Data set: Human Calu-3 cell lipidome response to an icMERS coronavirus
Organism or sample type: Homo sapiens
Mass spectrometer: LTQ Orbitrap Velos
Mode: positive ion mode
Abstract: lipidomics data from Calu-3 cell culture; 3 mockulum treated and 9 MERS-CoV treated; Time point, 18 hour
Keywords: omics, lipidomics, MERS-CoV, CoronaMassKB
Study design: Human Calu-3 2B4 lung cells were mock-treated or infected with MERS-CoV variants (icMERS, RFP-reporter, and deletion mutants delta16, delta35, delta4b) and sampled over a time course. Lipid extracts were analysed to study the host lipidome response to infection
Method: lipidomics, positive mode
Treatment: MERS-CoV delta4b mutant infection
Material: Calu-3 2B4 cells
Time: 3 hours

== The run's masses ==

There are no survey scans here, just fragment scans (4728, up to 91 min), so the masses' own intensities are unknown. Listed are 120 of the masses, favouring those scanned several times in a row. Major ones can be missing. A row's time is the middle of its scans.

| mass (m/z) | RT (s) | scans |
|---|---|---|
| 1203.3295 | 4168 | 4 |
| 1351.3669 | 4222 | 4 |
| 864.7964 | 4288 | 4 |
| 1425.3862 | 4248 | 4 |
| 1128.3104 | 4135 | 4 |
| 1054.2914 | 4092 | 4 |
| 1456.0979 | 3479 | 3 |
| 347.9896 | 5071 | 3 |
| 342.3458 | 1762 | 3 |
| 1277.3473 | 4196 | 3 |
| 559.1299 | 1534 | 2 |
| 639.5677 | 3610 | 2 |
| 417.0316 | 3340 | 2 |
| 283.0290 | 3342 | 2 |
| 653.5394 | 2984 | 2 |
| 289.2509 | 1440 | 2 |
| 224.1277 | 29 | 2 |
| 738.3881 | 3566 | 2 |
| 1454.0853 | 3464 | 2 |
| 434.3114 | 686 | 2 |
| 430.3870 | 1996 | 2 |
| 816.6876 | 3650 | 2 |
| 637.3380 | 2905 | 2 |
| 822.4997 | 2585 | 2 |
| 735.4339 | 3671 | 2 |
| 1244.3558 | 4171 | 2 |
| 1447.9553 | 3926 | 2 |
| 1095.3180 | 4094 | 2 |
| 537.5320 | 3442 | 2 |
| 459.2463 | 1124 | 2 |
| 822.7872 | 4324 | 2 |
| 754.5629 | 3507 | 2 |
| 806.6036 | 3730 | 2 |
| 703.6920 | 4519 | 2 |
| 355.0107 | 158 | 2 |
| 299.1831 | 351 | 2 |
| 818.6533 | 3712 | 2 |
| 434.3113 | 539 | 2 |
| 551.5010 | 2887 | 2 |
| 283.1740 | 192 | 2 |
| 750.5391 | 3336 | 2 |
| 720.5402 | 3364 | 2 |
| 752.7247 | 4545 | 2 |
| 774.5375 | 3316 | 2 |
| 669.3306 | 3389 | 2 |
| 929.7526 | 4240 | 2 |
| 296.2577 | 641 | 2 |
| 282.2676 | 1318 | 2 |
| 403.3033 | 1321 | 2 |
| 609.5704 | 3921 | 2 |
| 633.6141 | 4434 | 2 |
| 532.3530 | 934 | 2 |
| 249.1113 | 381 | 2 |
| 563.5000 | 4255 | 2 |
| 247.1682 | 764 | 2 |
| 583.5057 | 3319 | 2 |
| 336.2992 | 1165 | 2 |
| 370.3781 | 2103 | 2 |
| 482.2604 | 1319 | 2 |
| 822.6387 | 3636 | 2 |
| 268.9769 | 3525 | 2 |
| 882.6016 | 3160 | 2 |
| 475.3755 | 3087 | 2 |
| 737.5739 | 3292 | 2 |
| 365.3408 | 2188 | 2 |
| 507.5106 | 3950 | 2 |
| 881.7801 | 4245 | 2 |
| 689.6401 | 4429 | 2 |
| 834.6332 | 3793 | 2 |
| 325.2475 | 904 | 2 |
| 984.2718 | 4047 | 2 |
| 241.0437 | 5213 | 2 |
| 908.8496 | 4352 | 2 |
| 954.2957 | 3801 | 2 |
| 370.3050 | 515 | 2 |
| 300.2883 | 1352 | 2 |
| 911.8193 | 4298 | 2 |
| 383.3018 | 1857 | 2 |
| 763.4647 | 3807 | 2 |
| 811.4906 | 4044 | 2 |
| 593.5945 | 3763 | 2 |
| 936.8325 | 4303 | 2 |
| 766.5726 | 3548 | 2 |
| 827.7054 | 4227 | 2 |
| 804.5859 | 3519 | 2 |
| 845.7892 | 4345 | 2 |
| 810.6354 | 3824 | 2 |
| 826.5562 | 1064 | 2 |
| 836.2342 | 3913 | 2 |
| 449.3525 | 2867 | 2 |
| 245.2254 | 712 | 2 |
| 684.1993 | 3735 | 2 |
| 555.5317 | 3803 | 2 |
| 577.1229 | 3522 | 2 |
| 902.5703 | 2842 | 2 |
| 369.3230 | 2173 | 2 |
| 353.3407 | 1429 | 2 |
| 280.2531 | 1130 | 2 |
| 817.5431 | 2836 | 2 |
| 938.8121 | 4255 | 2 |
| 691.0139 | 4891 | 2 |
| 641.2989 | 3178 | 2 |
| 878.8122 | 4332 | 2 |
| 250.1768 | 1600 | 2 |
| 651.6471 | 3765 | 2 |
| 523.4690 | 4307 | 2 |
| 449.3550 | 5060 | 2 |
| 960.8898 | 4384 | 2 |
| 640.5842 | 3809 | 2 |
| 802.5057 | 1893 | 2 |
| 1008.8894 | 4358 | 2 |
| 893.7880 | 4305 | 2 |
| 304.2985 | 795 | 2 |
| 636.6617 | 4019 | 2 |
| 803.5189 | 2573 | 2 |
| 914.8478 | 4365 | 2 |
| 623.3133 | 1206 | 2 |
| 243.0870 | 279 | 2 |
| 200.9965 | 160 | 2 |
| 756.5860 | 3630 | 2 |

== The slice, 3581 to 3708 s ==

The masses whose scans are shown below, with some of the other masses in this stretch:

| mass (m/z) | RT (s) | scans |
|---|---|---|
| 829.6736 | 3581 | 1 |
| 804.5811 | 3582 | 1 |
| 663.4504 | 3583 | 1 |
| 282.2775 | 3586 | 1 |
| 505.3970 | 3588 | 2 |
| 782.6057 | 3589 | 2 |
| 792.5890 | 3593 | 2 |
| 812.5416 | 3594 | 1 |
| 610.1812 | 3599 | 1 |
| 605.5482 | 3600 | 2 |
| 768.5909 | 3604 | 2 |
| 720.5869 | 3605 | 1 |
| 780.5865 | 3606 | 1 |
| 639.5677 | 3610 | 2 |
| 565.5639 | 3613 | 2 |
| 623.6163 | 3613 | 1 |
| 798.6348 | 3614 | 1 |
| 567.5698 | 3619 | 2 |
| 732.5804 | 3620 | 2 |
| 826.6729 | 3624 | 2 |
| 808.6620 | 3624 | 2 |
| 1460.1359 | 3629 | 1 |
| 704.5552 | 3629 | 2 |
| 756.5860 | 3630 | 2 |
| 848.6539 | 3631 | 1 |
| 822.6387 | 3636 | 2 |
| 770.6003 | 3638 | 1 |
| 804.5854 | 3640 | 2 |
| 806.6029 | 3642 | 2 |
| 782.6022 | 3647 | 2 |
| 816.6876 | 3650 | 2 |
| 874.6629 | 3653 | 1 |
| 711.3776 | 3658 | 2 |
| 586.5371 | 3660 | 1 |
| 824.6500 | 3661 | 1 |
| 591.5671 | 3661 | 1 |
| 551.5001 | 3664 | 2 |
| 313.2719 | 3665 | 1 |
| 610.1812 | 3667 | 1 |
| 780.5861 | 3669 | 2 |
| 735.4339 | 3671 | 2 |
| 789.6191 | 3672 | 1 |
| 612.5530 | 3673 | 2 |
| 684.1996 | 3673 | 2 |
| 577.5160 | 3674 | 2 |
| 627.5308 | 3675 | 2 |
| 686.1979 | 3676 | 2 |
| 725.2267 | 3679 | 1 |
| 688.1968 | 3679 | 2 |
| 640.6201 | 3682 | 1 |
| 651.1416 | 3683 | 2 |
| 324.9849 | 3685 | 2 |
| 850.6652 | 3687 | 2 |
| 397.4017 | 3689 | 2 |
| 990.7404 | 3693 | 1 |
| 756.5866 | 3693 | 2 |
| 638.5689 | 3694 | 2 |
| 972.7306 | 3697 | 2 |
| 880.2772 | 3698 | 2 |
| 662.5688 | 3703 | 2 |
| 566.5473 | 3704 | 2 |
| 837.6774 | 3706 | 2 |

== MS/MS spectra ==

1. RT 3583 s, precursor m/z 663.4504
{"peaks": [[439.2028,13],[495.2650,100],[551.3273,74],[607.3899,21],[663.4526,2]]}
Likely Tris(2,4-di-tert-butylphenyl)phosphate, CC(C)(C)c1ccc(OP(=O)(Oc2ccc(C(C)(C)C)cc2C(C)(C)C)Oc2ccc(C(C)(C)C)cc2C(C)(C)C)c(C(C)(C)C)c1 or a close isomer (C42H63O4P, [M+H]+). Likely class: Organic phosphoric acids and derivatives.
Possible structures for C42H63O4P [M+H]+ (probability): 0.40 Tris(2,4-di-tert-butylphenyl)phosphate, CC(C)(C)c1ccc(OP(=O)(Oc2ccc(C(C)(C)C)cc2C(C)(C)C)Oc2ccc(C(C)(C)C)cc2C(C)(C)C)c(C(C)(C)C)c1; 0.04 tris(3,5-ditert-butylphenyl) phosphate, CC(C)(C)c1cc(OP(=O)(Oc2cc(C(C)(C)C)cc(C(C)(C)C)c2)Oc2cc(C(C)(C)C)cc(C(C)(C)C)c2)cc(C(C)(C)C)c1; 0.56 not listed
Peak assignments: 439.2028 C26H32O4P+; 495.2650 C30H40O4P+; 551.3273 C34H48O4P+; 607.3899 C38H56O4P+ loss of C4H8; 663.4526 precursor

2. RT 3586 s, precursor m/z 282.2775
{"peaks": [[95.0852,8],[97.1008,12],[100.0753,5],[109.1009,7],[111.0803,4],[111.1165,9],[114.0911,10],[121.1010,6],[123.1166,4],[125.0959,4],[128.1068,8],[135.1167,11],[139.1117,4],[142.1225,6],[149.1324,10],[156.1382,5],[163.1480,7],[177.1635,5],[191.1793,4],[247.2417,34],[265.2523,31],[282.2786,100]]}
Tentatively the lipid FA 18:1 amide (C18H35NO, [M+H]+).
Peak assignments: 95.0852 C7H11+; 97.1008 C7H13+; 100.0753 C5H10NO+; 109.1009 C8H13+; 111.0803 C7H11O+; 111.1165 C8H15+; 114.0911 C6H12NO+; 121.1010 C9H13+; 123.1166 C9H15+; 125.0959 C8H13O+; 128.1068 C7H14NO+; 135.1167 C10H15+; 139.1117 C9H15O+; 142.1225 C8H16NO+; 149.1324 C11H17+; 156.1382 C9H18NO+; 247.2417 C18H31+ loss of H2O + NH3; 265.2523 C18H33O+ loss of NH3; 282.2786 precursor

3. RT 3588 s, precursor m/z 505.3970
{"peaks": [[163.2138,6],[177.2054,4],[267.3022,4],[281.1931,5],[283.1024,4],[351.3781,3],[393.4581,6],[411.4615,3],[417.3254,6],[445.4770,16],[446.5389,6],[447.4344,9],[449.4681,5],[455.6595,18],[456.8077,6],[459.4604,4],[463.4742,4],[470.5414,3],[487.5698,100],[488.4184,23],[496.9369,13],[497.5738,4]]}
Ion formula probably C30H53N2O4+. This scan alone may not settle the call.

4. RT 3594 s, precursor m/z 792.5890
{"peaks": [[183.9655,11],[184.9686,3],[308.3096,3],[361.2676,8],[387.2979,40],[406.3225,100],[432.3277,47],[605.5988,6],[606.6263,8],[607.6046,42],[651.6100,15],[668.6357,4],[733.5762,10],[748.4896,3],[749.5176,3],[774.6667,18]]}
Ion formula probably C46H83NO7P+. This scan alone may not settle the call.
Peak assignments: 605.5988 C44H77+

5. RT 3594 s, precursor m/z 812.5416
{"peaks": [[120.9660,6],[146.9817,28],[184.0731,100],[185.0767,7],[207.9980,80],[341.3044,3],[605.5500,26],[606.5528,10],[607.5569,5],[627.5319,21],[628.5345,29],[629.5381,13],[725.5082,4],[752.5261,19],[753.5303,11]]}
Likely the lipid PS 38:4 (C44H78NO10P, [M+H]+).
Peak assignments: 184.0731 C5H15NO4P+; 605.5500 C39H73O4+; 627.5319 C41H71O4+; 753.5303 C42H76NO8P+•

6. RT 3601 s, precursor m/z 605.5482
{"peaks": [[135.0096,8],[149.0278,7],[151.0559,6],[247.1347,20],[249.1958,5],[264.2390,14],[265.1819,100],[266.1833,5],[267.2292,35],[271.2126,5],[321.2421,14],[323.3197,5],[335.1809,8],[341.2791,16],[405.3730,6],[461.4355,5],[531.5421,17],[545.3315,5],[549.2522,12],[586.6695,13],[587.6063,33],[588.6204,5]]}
Ion formula probably C39H73O4+. This scan alone may not settle the call.

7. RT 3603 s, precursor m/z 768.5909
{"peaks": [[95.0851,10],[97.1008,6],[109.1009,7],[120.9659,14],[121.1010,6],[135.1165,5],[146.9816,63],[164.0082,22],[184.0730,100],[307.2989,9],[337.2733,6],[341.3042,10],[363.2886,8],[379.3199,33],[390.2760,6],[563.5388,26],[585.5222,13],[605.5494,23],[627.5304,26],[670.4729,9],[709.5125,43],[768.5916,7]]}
Low-mass fragments fit 121.1010 C9H13+, 109.1009 C8H13+, 97.1008 C7H13+, 95.0851 C7H11+.

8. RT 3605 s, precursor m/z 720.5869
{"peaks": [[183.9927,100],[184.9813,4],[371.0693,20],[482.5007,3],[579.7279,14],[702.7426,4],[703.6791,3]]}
Ion formula probably C40H83NO7P+.

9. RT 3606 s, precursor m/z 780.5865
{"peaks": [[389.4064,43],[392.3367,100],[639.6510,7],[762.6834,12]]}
Ion formula probably C45H83NO7P+.

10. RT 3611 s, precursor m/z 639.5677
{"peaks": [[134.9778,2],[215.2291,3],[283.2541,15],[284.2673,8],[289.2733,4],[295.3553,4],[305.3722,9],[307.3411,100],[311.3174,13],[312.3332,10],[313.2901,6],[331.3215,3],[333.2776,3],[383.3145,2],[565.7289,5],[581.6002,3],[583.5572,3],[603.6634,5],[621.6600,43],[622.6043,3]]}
Ion formula probably C43H75O3+. This scan alone may not settle the call. Some main peaks are unassigned, so the spectrum may be mixed.

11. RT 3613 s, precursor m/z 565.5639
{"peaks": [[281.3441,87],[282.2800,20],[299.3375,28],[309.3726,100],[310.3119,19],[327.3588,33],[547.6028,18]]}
Ion formula C36H73N2O2+; adduct and structure open. This scan alone may not settle the call. Some main peaks are unassigned, so the spectrum may be mixed.

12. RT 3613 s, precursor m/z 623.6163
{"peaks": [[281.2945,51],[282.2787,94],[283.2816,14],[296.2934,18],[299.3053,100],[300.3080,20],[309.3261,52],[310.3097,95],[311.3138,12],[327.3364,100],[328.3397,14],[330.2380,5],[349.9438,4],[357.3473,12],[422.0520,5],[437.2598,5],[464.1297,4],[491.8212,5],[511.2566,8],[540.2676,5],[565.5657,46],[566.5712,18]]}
Ion formula probably C38H79N4O2+. This scan alone may not settle the call.
Possible structures for C38H78N4O2 [M+H]+ (probability): 0.27 CCCCCCCCCCCCCCCC(=O)NCCNCCNCCNC(=O)CCCCCCCCCCCCCCC; 0.73 not listed
Peak assignments: 281.2945 C18H37N2+; 282.2787 C18H36NO+; 299.3053 C18H39N2O+; 309.3261 C20H41N2+; 310.3097 C20H40NO+; 327.3364 C20H43N2O+; 357.3473 C21H45N2O2+; 565.5657 C36H73N2O2+ loss of C2H6N2

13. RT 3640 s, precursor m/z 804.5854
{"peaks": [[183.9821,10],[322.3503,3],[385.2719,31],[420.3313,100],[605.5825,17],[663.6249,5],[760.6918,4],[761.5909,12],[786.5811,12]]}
Ion formula C47H83NO7P+; adduct and structure open.

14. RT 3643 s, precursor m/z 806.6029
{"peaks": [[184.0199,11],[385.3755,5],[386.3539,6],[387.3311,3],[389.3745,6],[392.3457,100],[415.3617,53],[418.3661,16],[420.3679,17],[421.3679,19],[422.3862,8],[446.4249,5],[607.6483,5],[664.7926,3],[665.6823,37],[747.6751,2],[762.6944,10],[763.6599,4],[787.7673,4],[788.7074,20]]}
Ion formula probably C47H85NO7P+.

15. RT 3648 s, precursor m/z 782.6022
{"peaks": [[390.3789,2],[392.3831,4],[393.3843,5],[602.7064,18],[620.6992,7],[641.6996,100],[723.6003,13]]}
Ion formula probably C45H85NO7P+. Some main peaks are unassigned, so the spectrum may be mixed.

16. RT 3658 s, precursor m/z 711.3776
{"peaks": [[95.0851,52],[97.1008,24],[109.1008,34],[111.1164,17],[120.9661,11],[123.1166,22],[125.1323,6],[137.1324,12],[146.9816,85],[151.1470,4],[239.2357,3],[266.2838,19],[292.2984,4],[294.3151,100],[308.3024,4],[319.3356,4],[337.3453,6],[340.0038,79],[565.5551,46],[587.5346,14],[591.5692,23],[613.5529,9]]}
Low-mass fragments fit 137.1324 C10H17+, 125.1323 C9H17+, 123.1166 C9H15+, 111.1164 C8H15+, 109.1008 C8H13+, 97.1008 C7H13+, 95.0851 C7H11+.

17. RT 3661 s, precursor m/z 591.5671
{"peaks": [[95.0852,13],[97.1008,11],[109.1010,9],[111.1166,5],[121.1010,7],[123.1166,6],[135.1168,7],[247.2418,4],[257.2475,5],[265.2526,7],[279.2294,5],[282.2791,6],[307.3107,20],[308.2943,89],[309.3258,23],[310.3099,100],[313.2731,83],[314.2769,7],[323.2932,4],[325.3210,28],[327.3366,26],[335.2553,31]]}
Low-mass fragments fit 135.1168 C10H15+, 123.1166 C9H15+, 121.1010 C9H13+, 111.1166 C8H15+, 109.1010 C8H13+, 97.1008 C7H13+, 95.0852 C7H11+.

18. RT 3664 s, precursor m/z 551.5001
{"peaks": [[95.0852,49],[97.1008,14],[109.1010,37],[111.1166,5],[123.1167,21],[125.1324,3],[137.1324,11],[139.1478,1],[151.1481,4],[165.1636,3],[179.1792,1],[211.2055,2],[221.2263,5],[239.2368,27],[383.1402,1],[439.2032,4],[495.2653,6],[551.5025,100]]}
Ion formula C35H67O4+; adduct and structure open. Likely class: Glycerolipids.
Peak assignments: 95.0852 C7H11+; 97.1008 C7H13+; 109.1010 C8H13+; 111.1166 C8H15+; 123.1167 C9H15+; 125.1324 C9H17+; 137.1324 C10H17+; 151.1481 C11H19+; 165.1636 C12H21+; 221.2263 C16H29+; 239.2368 C16H31O+; 551.5025 precursor

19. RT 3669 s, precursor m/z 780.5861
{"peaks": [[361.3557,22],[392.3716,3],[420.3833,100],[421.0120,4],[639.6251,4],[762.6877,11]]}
Ion formula C45H83NO7P+; adduct and structure open. This scan alone may not settle the call.
Peak assignments: 420.3833 C27H50NO2+

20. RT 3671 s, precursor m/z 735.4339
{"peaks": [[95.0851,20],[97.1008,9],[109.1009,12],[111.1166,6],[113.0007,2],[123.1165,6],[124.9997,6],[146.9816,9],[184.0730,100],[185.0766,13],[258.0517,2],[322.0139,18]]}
Low-mass fragments fit 123.1165 C9H15+, 111.1166 C8H15+, 109.1009 C8H13+, 97.1008 C7H13+, 95.0851 C7H11+.

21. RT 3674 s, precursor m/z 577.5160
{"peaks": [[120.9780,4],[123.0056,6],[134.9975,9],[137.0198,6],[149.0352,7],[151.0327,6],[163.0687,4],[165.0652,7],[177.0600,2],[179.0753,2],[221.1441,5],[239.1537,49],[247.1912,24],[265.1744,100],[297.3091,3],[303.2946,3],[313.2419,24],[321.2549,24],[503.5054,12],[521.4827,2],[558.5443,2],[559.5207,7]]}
Ion formula C37H69O4+; adduct and structure open. This scan alone may not settle the call. Some main peaks are unassigned, so the spectrum may be mixed.

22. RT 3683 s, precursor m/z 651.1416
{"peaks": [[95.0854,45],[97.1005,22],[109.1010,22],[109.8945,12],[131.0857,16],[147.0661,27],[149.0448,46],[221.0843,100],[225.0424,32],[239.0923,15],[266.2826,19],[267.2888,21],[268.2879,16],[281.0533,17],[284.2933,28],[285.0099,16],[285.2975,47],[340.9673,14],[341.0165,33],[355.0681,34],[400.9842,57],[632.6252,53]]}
Low-mass fragments fit 131.0857 C10H11+, 109.1010 C8H13+, 97.1005 C7H13+, 95.0854 C7H11+.

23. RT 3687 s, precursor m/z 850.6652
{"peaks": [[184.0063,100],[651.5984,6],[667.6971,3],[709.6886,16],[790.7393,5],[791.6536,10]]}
Likely the lipid PC O-42:5 (C50H92NO7P, [M+H]+). This scan alone may not settle the call.
Peak assignments: 791.6536 C48H90NO5P+•

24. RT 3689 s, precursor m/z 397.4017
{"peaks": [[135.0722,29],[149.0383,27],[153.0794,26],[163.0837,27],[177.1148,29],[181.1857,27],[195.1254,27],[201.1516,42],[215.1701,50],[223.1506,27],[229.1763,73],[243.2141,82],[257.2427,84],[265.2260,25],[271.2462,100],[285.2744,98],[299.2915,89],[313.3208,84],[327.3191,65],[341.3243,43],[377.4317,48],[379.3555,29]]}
Ion formula probably C26H53O2+. This scan alone may not settle the call. Some main peaks are unassigned, so the spectrum may be mixed.

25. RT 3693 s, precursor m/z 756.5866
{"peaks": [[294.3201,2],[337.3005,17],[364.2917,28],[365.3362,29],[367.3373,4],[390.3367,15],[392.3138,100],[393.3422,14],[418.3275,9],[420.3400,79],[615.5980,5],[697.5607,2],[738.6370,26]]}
Ion formula probably C43H83NO7P+.
Peak assignments: 390.3367 C25H44NO2+; 392.3138 C24H42NO3+

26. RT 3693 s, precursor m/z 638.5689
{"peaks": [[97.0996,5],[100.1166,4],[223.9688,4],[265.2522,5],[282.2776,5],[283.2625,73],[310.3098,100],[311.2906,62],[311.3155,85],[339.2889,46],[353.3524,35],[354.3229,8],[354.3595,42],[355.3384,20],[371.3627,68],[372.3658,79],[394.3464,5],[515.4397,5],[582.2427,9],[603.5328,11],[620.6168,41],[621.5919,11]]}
Ion formula C39H76NO5+; adduct and structure open.

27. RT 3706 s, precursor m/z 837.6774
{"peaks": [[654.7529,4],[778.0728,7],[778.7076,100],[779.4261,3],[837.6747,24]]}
Ion formula C47H95N2NaO6P+; adduct and structure open. This scan alone may not settle the call.

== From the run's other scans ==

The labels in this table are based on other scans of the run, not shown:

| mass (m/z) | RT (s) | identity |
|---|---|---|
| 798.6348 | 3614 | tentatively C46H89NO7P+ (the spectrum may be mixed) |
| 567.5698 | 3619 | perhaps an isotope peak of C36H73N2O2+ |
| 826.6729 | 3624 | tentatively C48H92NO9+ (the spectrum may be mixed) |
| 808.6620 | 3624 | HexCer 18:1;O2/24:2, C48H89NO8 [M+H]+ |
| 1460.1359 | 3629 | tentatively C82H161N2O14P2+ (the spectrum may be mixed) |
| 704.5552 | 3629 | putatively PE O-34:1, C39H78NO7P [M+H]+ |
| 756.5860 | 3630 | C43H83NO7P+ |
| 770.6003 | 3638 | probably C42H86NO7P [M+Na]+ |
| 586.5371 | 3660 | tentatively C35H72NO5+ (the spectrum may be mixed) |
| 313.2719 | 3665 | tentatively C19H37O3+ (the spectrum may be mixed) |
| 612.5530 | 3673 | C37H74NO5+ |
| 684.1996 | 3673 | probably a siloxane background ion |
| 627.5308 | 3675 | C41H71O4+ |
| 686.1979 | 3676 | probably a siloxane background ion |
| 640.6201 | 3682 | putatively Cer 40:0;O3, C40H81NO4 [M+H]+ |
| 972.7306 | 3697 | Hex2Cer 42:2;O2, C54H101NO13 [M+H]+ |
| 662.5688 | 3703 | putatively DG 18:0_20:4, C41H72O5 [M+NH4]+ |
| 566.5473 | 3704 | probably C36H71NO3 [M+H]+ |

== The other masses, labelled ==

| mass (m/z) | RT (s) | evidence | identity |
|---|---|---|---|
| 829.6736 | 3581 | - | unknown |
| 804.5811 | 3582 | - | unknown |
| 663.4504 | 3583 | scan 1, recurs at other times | likely Tris(2,4-di-tert-butylphenyl)phosphate or an isomer, C42H63O4P [M+H]+, usually a lab contaminant (perhaps background, or a peak's tail) |
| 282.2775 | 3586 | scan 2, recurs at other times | tentatively FA 18:1 amide, C18H35NO [M+H]+, usually a lab contaminant (perhaps background, or a peak's tail) |
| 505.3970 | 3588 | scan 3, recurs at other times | tentatively C30H53N2O4+ (perhaps background, or a peak's tail) |
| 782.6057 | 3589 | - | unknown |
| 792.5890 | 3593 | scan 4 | tentatively C46H83NO7P+ |
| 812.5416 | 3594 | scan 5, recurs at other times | likely PS 38:4, C44H78NO10P [M+H]+ (perhaps background, or a peak's tail) |
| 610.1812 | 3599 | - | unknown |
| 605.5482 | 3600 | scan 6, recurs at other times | tentatively C39H73O4+ (perhaps background, or a peak's tail) |
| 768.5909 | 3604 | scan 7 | unknown |
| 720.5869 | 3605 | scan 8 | tentatively C40H83NO7P+ |
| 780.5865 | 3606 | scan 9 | tentatively C45H83NO7P+ |
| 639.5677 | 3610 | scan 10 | tentatively C43H75O3+ (the spectrum may be mixed) |
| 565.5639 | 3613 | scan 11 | probably C36H73N2O2+ (the spectrum may be mixed) |
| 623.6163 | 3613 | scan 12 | tentatively C38H79N4O2+ |
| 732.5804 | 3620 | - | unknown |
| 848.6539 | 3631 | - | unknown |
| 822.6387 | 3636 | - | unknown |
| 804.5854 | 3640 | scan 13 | probably C47H83NO7P+ |
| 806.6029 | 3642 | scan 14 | tentatively C47H85NO7P+ |
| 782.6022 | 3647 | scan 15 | tentatively C45H85NO7P+ (the spectrum may be mixed) |
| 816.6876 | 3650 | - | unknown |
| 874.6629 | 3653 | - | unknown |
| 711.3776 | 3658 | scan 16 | unknown |
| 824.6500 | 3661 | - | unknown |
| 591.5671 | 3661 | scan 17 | unknown |
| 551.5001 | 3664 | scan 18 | C35H67O4+ |
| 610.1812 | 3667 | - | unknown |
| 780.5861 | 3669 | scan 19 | probably C45H83NO7P+ |
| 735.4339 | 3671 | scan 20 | unknown |
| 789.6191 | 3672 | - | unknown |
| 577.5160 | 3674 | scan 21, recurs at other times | probably C37H69O4+ (the spectrum may be mixed) (perhaps background, or a peak's tail) |
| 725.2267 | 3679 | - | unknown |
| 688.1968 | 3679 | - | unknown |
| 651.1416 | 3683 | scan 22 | unknown |
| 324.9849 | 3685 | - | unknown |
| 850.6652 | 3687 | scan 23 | likely PC O-42:5, C50H92NO7P [M+H]+ |
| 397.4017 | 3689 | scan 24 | tentatively C26H53O2+ (the spectrum may be mixed) |
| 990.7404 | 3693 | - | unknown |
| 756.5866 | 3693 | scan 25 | tentatively C43H83NO7P+ |
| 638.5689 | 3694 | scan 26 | probably C39H76NO5+ |
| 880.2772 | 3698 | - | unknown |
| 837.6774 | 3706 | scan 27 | probably C47H95N2NaO6P+ |